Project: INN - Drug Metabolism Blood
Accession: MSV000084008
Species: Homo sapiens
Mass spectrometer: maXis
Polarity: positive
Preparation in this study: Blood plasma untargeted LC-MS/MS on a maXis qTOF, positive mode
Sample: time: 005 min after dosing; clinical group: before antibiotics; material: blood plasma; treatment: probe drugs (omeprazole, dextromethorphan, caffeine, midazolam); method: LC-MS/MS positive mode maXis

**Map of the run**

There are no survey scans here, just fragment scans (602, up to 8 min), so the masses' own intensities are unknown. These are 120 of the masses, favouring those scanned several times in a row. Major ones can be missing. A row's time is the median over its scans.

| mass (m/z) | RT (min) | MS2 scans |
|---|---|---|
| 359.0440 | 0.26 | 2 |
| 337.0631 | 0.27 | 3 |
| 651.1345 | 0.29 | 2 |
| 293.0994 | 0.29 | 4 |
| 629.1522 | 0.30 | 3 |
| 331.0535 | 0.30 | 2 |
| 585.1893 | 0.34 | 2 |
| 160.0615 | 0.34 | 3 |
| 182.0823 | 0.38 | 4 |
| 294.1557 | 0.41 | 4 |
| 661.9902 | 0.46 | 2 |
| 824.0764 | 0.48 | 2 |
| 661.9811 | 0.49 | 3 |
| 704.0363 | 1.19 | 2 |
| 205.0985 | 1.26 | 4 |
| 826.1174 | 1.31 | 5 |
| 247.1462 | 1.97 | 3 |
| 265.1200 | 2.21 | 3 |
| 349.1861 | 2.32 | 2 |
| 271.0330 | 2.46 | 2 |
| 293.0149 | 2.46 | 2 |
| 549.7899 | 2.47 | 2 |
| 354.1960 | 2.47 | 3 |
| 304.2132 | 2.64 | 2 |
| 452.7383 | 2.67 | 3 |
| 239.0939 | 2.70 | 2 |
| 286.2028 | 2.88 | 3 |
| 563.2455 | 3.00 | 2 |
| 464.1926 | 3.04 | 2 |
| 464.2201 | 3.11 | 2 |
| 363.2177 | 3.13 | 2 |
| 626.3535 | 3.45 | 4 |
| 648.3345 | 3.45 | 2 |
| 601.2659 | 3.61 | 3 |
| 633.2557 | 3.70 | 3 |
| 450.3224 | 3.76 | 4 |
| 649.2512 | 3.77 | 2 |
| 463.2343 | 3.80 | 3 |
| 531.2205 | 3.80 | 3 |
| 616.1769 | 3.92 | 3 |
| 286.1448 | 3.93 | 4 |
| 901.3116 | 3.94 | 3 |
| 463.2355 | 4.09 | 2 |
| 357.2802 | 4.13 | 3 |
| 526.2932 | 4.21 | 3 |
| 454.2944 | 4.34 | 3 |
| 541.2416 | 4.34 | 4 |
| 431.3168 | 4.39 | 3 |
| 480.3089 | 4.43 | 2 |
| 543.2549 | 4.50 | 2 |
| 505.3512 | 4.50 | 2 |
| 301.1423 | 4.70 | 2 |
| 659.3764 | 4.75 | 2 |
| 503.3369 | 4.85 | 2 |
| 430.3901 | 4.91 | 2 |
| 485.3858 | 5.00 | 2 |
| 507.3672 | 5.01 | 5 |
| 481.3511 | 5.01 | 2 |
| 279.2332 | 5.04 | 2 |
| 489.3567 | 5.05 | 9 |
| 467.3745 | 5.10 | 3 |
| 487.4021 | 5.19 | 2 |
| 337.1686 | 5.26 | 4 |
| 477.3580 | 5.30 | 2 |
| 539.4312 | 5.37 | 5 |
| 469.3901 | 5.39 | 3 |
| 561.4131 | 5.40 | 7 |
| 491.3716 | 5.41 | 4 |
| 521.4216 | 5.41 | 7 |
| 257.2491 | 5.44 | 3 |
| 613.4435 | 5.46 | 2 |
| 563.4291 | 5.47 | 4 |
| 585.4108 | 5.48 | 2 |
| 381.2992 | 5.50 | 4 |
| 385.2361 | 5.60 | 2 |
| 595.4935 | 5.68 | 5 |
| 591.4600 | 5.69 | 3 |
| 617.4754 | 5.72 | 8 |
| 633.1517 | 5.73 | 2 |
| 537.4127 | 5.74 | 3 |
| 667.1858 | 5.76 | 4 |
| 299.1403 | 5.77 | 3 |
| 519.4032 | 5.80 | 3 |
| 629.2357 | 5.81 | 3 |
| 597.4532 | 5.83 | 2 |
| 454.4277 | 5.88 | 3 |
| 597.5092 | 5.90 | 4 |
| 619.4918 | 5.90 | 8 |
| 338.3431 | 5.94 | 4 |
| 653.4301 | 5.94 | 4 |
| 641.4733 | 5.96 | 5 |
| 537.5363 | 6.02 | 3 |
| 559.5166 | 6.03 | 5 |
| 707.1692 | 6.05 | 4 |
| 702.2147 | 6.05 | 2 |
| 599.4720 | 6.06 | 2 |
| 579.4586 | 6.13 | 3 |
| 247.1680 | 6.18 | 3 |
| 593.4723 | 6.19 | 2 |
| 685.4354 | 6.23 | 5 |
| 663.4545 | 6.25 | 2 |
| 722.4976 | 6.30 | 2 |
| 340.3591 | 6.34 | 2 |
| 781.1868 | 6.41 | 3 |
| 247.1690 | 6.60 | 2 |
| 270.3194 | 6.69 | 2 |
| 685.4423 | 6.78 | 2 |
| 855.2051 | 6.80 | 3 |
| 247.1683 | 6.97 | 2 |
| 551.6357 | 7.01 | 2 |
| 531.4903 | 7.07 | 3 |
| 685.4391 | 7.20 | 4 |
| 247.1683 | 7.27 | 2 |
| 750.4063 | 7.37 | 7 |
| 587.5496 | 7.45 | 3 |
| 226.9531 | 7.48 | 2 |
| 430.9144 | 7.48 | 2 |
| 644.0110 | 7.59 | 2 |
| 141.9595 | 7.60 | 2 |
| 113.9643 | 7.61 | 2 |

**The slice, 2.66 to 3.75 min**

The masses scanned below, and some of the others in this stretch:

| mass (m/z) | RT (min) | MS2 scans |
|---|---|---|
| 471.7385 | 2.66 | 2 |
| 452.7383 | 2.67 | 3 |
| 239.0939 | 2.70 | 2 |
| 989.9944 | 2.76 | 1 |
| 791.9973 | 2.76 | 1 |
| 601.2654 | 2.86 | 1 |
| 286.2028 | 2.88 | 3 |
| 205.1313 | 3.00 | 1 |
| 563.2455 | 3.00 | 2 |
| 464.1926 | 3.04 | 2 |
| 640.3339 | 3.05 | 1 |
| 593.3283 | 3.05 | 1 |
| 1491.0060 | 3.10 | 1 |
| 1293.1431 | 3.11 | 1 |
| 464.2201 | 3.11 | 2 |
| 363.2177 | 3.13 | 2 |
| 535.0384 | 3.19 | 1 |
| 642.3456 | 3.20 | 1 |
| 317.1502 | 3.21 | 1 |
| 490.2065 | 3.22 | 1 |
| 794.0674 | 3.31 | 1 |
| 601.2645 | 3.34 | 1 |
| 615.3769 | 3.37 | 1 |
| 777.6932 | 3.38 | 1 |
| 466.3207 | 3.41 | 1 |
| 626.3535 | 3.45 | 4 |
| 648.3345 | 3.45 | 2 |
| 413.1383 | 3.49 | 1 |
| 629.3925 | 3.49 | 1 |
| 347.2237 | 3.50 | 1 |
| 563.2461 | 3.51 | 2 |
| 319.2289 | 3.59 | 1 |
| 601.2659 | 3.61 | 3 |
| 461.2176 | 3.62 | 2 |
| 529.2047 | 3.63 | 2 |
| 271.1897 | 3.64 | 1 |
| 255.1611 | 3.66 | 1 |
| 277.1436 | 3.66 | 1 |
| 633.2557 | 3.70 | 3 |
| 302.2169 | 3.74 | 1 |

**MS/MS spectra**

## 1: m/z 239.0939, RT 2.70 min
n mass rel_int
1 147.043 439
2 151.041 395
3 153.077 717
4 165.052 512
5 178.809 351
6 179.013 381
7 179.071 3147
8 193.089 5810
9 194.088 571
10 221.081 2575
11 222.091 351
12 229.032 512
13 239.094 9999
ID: The ion is C12H15O5+. A better scan would help confirm this.

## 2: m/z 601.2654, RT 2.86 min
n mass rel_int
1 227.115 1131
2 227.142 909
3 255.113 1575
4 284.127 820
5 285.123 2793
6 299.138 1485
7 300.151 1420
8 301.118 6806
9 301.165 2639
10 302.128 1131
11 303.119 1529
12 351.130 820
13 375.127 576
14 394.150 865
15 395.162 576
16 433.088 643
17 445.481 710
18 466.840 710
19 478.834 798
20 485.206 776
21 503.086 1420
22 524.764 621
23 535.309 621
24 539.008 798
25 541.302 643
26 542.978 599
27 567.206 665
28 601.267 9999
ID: C33H37N4O7+; most likely C33H36N4O7 as [M+H]+. No structure assigned. A better scan would help confirm this.
Peaks: 227.142: C16H19O+; 255.113: C15H15N2O2+; 285.123: C16H17N2O3+; 300.151: C20H18N3+; 301.118: C16H17N2O4+; 302.128: C19H16N3O+; 375.127: C17H19N4O6+; 601.267: C33H37N4O7+ (precursor)

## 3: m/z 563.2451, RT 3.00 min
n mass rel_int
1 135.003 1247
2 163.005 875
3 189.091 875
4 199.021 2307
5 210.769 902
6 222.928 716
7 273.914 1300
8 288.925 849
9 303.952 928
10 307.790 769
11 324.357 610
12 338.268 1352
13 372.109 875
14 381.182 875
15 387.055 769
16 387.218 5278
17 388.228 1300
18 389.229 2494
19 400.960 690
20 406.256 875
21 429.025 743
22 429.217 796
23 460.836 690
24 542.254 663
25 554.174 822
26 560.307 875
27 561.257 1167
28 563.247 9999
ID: Best ion formula, uncertain: C27H40NaO11+.

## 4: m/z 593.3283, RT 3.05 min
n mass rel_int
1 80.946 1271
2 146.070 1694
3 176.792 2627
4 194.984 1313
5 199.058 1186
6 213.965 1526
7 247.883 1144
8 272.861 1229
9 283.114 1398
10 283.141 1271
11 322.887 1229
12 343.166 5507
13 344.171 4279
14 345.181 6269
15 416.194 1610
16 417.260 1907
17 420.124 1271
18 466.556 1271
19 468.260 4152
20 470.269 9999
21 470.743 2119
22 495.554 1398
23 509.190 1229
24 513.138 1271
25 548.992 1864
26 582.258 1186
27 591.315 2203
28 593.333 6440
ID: C33H45N4O6+; most likely C33H44N4O6 as [M+H]+. No structure assigned. A better scan would help confirm this.
Peaks: 146.070: C8H8N3+; 283.114: C21H15O+; 468.260: C30H34N3O2+; 593.333: C33H45N4O6+ (precursor)
Possible structures for C33H44N4O6 [M+H]+ (probability): CCC1=C(C)C(=O)NC1CC1=NC(=Cc2[nH]c(CC3NC(=O)C(CC)C3C)c(C)c2CCC(=O)O)C(CCC(=O)O)=C1C (in silico) 0.10; CCC=C(C)C(Cc1[nH]c(C=C2N=C(CC3NC(=O)C(C)=C3CC)C(C)=C2CCC(=O)O)c(CCC(=O)O)c1C)NC=O 0.03; none of these 0.87

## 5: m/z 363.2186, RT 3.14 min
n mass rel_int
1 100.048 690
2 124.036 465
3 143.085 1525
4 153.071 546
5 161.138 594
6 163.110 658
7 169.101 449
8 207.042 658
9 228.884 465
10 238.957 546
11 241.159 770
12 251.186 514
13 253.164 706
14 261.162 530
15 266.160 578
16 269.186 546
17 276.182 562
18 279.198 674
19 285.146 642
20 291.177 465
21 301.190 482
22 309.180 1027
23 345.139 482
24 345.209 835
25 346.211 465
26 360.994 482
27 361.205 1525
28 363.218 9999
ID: Best ion formula, uncertain: C21H31O5+.

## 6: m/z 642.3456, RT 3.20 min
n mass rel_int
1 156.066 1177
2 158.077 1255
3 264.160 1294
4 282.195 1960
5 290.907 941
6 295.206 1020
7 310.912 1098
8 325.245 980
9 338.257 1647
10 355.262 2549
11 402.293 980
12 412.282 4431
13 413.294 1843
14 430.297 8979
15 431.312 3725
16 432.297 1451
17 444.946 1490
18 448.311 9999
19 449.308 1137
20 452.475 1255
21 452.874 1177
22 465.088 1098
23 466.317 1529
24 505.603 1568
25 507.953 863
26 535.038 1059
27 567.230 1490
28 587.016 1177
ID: Best ion formula, uncertain: C32H52NO12+.
Peaks: 156.066: C7H10NO3+; 264.160: C15H22NO3+; 295.206: C21H27O+; 338.257: C16H36NO6+; 355.262: C24H35O2+; 412.282: C26H38NO3+; 430.297: C26H40NO4+; 431.312: C27H43O4+; 432.297: C22H42NO7+; 448.311: C26H42NO5+; 466.317: C26H44NO6+
Possible structures for C32H51NO12 [M+H]+ (probability): CC(CCC(=O)NCC(=O)O)C1CCC2C3C(O)CC4CC(OC5OC(C(=O)O)C(O)C(O)C5O)CCC4(C)C3CC(O)C12C 0.39; none of these 0.61

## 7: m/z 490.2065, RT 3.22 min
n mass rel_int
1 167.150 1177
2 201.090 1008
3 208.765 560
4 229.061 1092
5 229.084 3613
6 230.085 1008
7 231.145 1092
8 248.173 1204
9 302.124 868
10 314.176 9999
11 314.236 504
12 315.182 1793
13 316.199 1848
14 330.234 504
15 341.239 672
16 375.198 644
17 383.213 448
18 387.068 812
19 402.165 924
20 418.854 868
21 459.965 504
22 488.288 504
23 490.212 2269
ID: C25H32NO9+; most likely C25H31NO9 as [M+H]+. No structure assigned. A better scan would help confirm this.
Peaks: 201.090: C13H13O2+; 229.084: C14H13O3+; 302.124: C13H20NO7+; 314.176: C19H24NO3+; 490.212: C25H32NO9+ (precursor)
Possible structures for C25H31NO9 [M+H]+ (probability): COc1cc(C=CC=CC=CC(=O)N2CCCCC2)ccc1OC1OC(C(=O)O)C(O)C(O)C1O (in silico) 0.10; none of these 0.90

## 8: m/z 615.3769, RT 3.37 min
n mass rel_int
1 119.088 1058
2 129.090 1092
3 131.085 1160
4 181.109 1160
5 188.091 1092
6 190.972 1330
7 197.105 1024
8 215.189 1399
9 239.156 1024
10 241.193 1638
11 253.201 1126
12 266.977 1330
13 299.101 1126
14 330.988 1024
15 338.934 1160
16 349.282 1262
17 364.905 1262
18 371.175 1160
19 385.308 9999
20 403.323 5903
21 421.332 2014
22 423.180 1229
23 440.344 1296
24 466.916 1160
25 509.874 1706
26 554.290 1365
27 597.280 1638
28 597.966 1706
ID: The ion is C32H55O11+. A better scan would help confirm this.

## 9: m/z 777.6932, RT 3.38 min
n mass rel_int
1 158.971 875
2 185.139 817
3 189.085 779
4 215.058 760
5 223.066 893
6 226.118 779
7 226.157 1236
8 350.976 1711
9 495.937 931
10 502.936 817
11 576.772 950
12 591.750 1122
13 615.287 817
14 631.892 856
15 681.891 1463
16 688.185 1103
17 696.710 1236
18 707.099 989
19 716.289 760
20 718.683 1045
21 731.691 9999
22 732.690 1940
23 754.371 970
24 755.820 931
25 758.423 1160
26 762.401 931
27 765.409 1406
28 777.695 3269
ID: The ion is C47H94NaO6+. A better scan would help confirm this.
Peaks: 731.691: C46H92NaO4+ (CH2O2 lost); 777.695: C47H94NaO6+ (precursor)

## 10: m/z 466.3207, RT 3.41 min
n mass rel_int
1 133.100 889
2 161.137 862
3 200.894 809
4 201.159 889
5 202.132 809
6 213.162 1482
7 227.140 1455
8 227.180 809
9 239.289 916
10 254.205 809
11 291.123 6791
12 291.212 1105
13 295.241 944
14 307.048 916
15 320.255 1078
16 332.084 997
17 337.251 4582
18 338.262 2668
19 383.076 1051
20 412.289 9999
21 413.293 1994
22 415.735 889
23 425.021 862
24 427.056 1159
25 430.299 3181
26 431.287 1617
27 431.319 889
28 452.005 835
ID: Tentatively glycocholic acid, CC(CCC(=O)NCC(=O)O)C1CCC2C3C(O)CC4CC(O)CCC4(C)C3CC(O)C12C or a related isomer (C26H43NO6, [M+H]+).
Peaks: 133.100: C10H13+; 213.162: C16H21+; 227.180: C17H23+; 337.251: C24H33O+; 412.289: C26H38NO3+ (3 H2O lost); 430.299: C26H40NO4+ (2 H2O lost)
Possible structures for C26H43NO6 [M+H]+ (probability): glycocholic acid, CC(CCC(=O)NCC(=O)O)C1CCC2C3C(O)CC4CC(O)CCC4(C)C3CC(O)C12C 0.07; CC(CCC(=O)NCC(=O)O)C1CCC2C3CC(O)C4C(O)CCCC4(C)C3CC(O)C12C 0.04; glycohyocholic acid, CC(CCC(=O)NCC(=O)O)C1CCC2C3C(O)C(O)C4CC(O)CCC4(C)C3CCC12C 0.04; none of these 0.85

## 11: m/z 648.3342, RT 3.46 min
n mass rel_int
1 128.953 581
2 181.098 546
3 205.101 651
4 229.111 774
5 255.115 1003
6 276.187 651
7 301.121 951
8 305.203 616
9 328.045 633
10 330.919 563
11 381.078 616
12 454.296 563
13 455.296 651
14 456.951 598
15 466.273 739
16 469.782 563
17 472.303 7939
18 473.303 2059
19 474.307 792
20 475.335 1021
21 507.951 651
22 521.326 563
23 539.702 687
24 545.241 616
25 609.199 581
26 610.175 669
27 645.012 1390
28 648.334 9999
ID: Best ion formula, uncertain: C32H51NNaO11+. A better scan would help confirm this.
Peaks: 472.303: C26H43NNaO5+; 475.335: C27H48NaO5+; 521.326: C31H46NaO5+; 545.241: C27H38NaO10+; 648.334: C32H51NNaO11+ (precursor)

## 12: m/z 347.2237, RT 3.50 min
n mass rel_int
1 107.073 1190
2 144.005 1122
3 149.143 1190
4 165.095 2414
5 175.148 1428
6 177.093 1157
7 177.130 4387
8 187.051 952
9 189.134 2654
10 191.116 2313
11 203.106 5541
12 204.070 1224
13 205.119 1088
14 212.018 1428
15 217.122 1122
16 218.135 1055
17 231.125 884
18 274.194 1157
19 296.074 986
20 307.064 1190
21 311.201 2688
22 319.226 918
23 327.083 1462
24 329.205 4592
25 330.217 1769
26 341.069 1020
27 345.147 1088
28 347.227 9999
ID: Neutral losses: CO to 319.226, 2 H2O to 311.201. Formula: undetermined. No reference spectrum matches.

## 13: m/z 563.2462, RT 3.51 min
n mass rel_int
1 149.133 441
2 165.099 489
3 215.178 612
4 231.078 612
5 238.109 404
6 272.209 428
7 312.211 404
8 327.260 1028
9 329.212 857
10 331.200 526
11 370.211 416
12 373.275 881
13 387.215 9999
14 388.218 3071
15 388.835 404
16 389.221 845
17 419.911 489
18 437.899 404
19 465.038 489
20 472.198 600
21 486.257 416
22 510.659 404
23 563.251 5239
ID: Best ion formula, uncertain: C27H40NaO11+.
Peaks: 149.133: C11H17+; 331.200: C22H28NaO+; 387.215: C21H32NaO5+; 563.251: C27H40NaO11+ (precursor)

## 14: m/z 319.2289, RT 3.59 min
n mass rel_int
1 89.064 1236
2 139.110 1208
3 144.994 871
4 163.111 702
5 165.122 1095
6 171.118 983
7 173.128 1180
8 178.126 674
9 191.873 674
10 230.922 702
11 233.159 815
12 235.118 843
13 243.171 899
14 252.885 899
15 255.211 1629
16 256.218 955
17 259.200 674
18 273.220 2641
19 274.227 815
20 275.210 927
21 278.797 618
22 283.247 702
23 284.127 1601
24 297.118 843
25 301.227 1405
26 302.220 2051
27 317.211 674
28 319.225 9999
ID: Best ion formula, uncertain: C20H31O3+.

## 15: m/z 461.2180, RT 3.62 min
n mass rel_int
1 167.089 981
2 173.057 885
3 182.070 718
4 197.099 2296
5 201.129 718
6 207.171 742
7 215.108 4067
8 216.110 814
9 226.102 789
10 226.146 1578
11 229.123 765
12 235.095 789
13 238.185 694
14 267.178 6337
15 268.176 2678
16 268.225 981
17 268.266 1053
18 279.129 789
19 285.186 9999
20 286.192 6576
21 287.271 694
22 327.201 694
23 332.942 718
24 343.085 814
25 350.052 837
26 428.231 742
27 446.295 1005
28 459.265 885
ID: Best ion formula, uncertain: C25H33O8+.
Peaks: 201.129: C14H17O+; 215.108: C14H15O2+; 229.123: C15H17O2+; 235.095: C13H15O4+; 285.186: C19H25O2+

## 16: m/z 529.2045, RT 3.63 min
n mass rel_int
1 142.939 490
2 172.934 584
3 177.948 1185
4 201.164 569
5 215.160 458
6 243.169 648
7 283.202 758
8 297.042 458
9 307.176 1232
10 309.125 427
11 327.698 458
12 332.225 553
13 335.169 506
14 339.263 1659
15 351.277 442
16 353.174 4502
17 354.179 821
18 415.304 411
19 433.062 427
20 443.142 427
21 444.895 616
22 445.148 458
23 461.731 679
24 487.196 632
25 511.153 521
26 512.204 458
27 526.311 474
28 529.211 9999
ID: Best ion formula, uncertain: C26H34NaO10+.
Peaks: 201.164: C15H21+; 243.169: C15H24NaO+; 283.202: C18H28NaO+; 307.176: C14H27O7+; 309.125: C23H17O+; 529.211: C26H34NaO10+ (precursor)

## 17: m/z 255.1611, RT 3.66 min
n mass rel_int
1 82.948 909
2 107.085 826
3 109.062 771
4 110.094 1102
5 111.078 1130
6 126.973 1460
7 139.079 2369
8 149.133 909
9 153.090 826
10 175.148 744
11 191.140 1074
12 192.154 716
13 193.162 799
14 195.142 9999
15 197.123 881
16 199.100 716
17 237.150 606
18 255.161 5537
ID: Best ion formula, uncertain: C14H23O4+. A better scan would help confirm this. Much of the strong signal is not assigned to this ion.

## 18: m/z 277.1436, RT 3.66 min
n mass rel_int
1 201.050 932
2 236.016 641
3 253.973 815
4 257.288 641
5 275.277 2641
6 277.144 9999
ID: The ion is C14H22NaO4+. Another ion of the same compound would help confirm this.

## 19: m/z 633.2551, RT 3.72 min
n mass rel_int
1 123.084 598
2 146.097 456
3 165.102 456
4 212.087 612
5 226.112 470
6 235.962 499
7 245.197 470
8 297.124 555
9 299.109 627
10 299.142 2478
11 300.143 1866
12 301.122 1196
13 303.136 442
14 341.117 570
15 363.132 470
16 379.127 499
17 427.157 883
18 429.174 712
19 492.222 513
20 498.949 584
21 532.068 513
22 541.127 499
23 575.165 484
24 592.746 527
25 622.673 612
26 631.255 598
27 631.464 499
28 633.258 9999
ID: Best ion formula, uncertain: C33H37N4O9+. This spectrum alone may not be enough to confirm it.
Peaks: 146.097: C10H12N+; 165.102: C9H13N2O+; 212.087: C5H14N3O6+; 245.197: C11H25N4O2+; 297.124: C17H17N2O3+; 633.258: C33H37N4O9+ (precursor)

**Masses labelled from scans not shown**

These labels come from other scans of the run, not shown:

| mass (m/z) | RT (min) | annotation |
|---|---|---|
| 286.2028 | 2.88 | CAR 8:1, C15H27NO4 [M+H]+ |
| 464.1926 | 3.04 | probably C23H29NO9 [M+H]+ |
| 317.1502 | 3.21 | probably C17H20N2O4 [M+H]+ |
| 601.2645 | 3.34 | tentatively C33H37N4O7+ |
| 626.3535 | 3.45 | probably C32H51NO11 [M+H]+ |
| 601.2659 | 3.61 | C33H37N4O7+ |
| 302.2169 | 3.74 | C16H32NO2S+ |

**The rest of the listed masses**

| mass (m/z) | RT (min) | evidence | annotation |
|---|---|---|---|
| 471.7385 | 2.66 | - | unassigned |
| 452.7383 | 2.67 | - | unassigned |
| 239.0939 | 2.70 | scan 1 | probably C12H15O5+ |
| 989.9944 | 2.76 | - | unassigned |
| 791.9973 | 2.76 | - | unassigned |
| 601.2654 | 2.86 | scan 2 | probably C33H36N4O7 [M+H]+ |
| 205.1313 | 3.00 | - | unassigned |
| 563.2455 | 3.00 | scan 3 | tentatively C27H40NaO11+ |
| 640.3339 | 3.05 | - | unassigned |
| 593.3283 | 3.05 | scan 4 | probably C33H44N4O6 [M+H]+ |
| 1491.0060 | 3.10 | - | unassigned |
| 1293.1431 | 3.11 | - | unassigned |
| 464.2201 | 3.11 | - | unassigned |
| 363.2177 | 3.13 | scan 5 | tentatively C21H31O5+ |
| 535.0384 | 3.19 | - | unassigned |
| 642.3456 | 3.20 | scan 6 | tentatively C32H52NO12+ |
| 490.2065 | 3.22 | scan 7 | probably C25H31NO9 [M+H]+ |
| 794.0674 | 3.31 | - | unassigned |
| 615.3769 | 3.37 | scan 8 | probably C32H55O11+ |
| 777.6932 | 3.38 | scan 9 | probably C47H94NaO6+ |
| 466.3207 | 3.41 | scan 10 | tentatively glycocholic acid or an isomer, C26H43NO6 [M+H]+ |
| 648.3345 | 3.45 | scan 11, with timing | probably [M+Na]+ of the molecule that gives 626.3535 (C32H51NO11) |
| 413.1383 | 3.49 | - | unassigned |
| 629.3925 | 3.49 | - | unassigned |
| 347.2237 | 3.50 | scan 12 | unassigned |
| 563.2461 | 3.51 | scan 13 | tentatively C27H40NaO11+ |
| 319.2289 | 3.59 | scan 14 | tentatively C20H31O3+ |
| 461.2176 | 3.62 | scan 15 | tentatively C25H33O8+ |
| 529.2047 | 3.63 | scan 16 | tentatively C26H34NaO10+ |
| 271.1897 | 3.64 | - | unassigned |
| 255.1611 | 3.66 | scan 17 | tentatively C14H23O4+ (the spectrum may be mixed) |
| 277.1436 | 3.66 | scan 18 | probably C14H22NaO4+ |
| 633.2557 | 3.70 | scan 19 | tentatively C33H37N4O9+ |

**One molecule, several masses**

- At 3.45 min, 2 masses probably come from one molecule, C32H51NO11: 626.3535 [M+H]+ and 648.3345 [M+Na]+.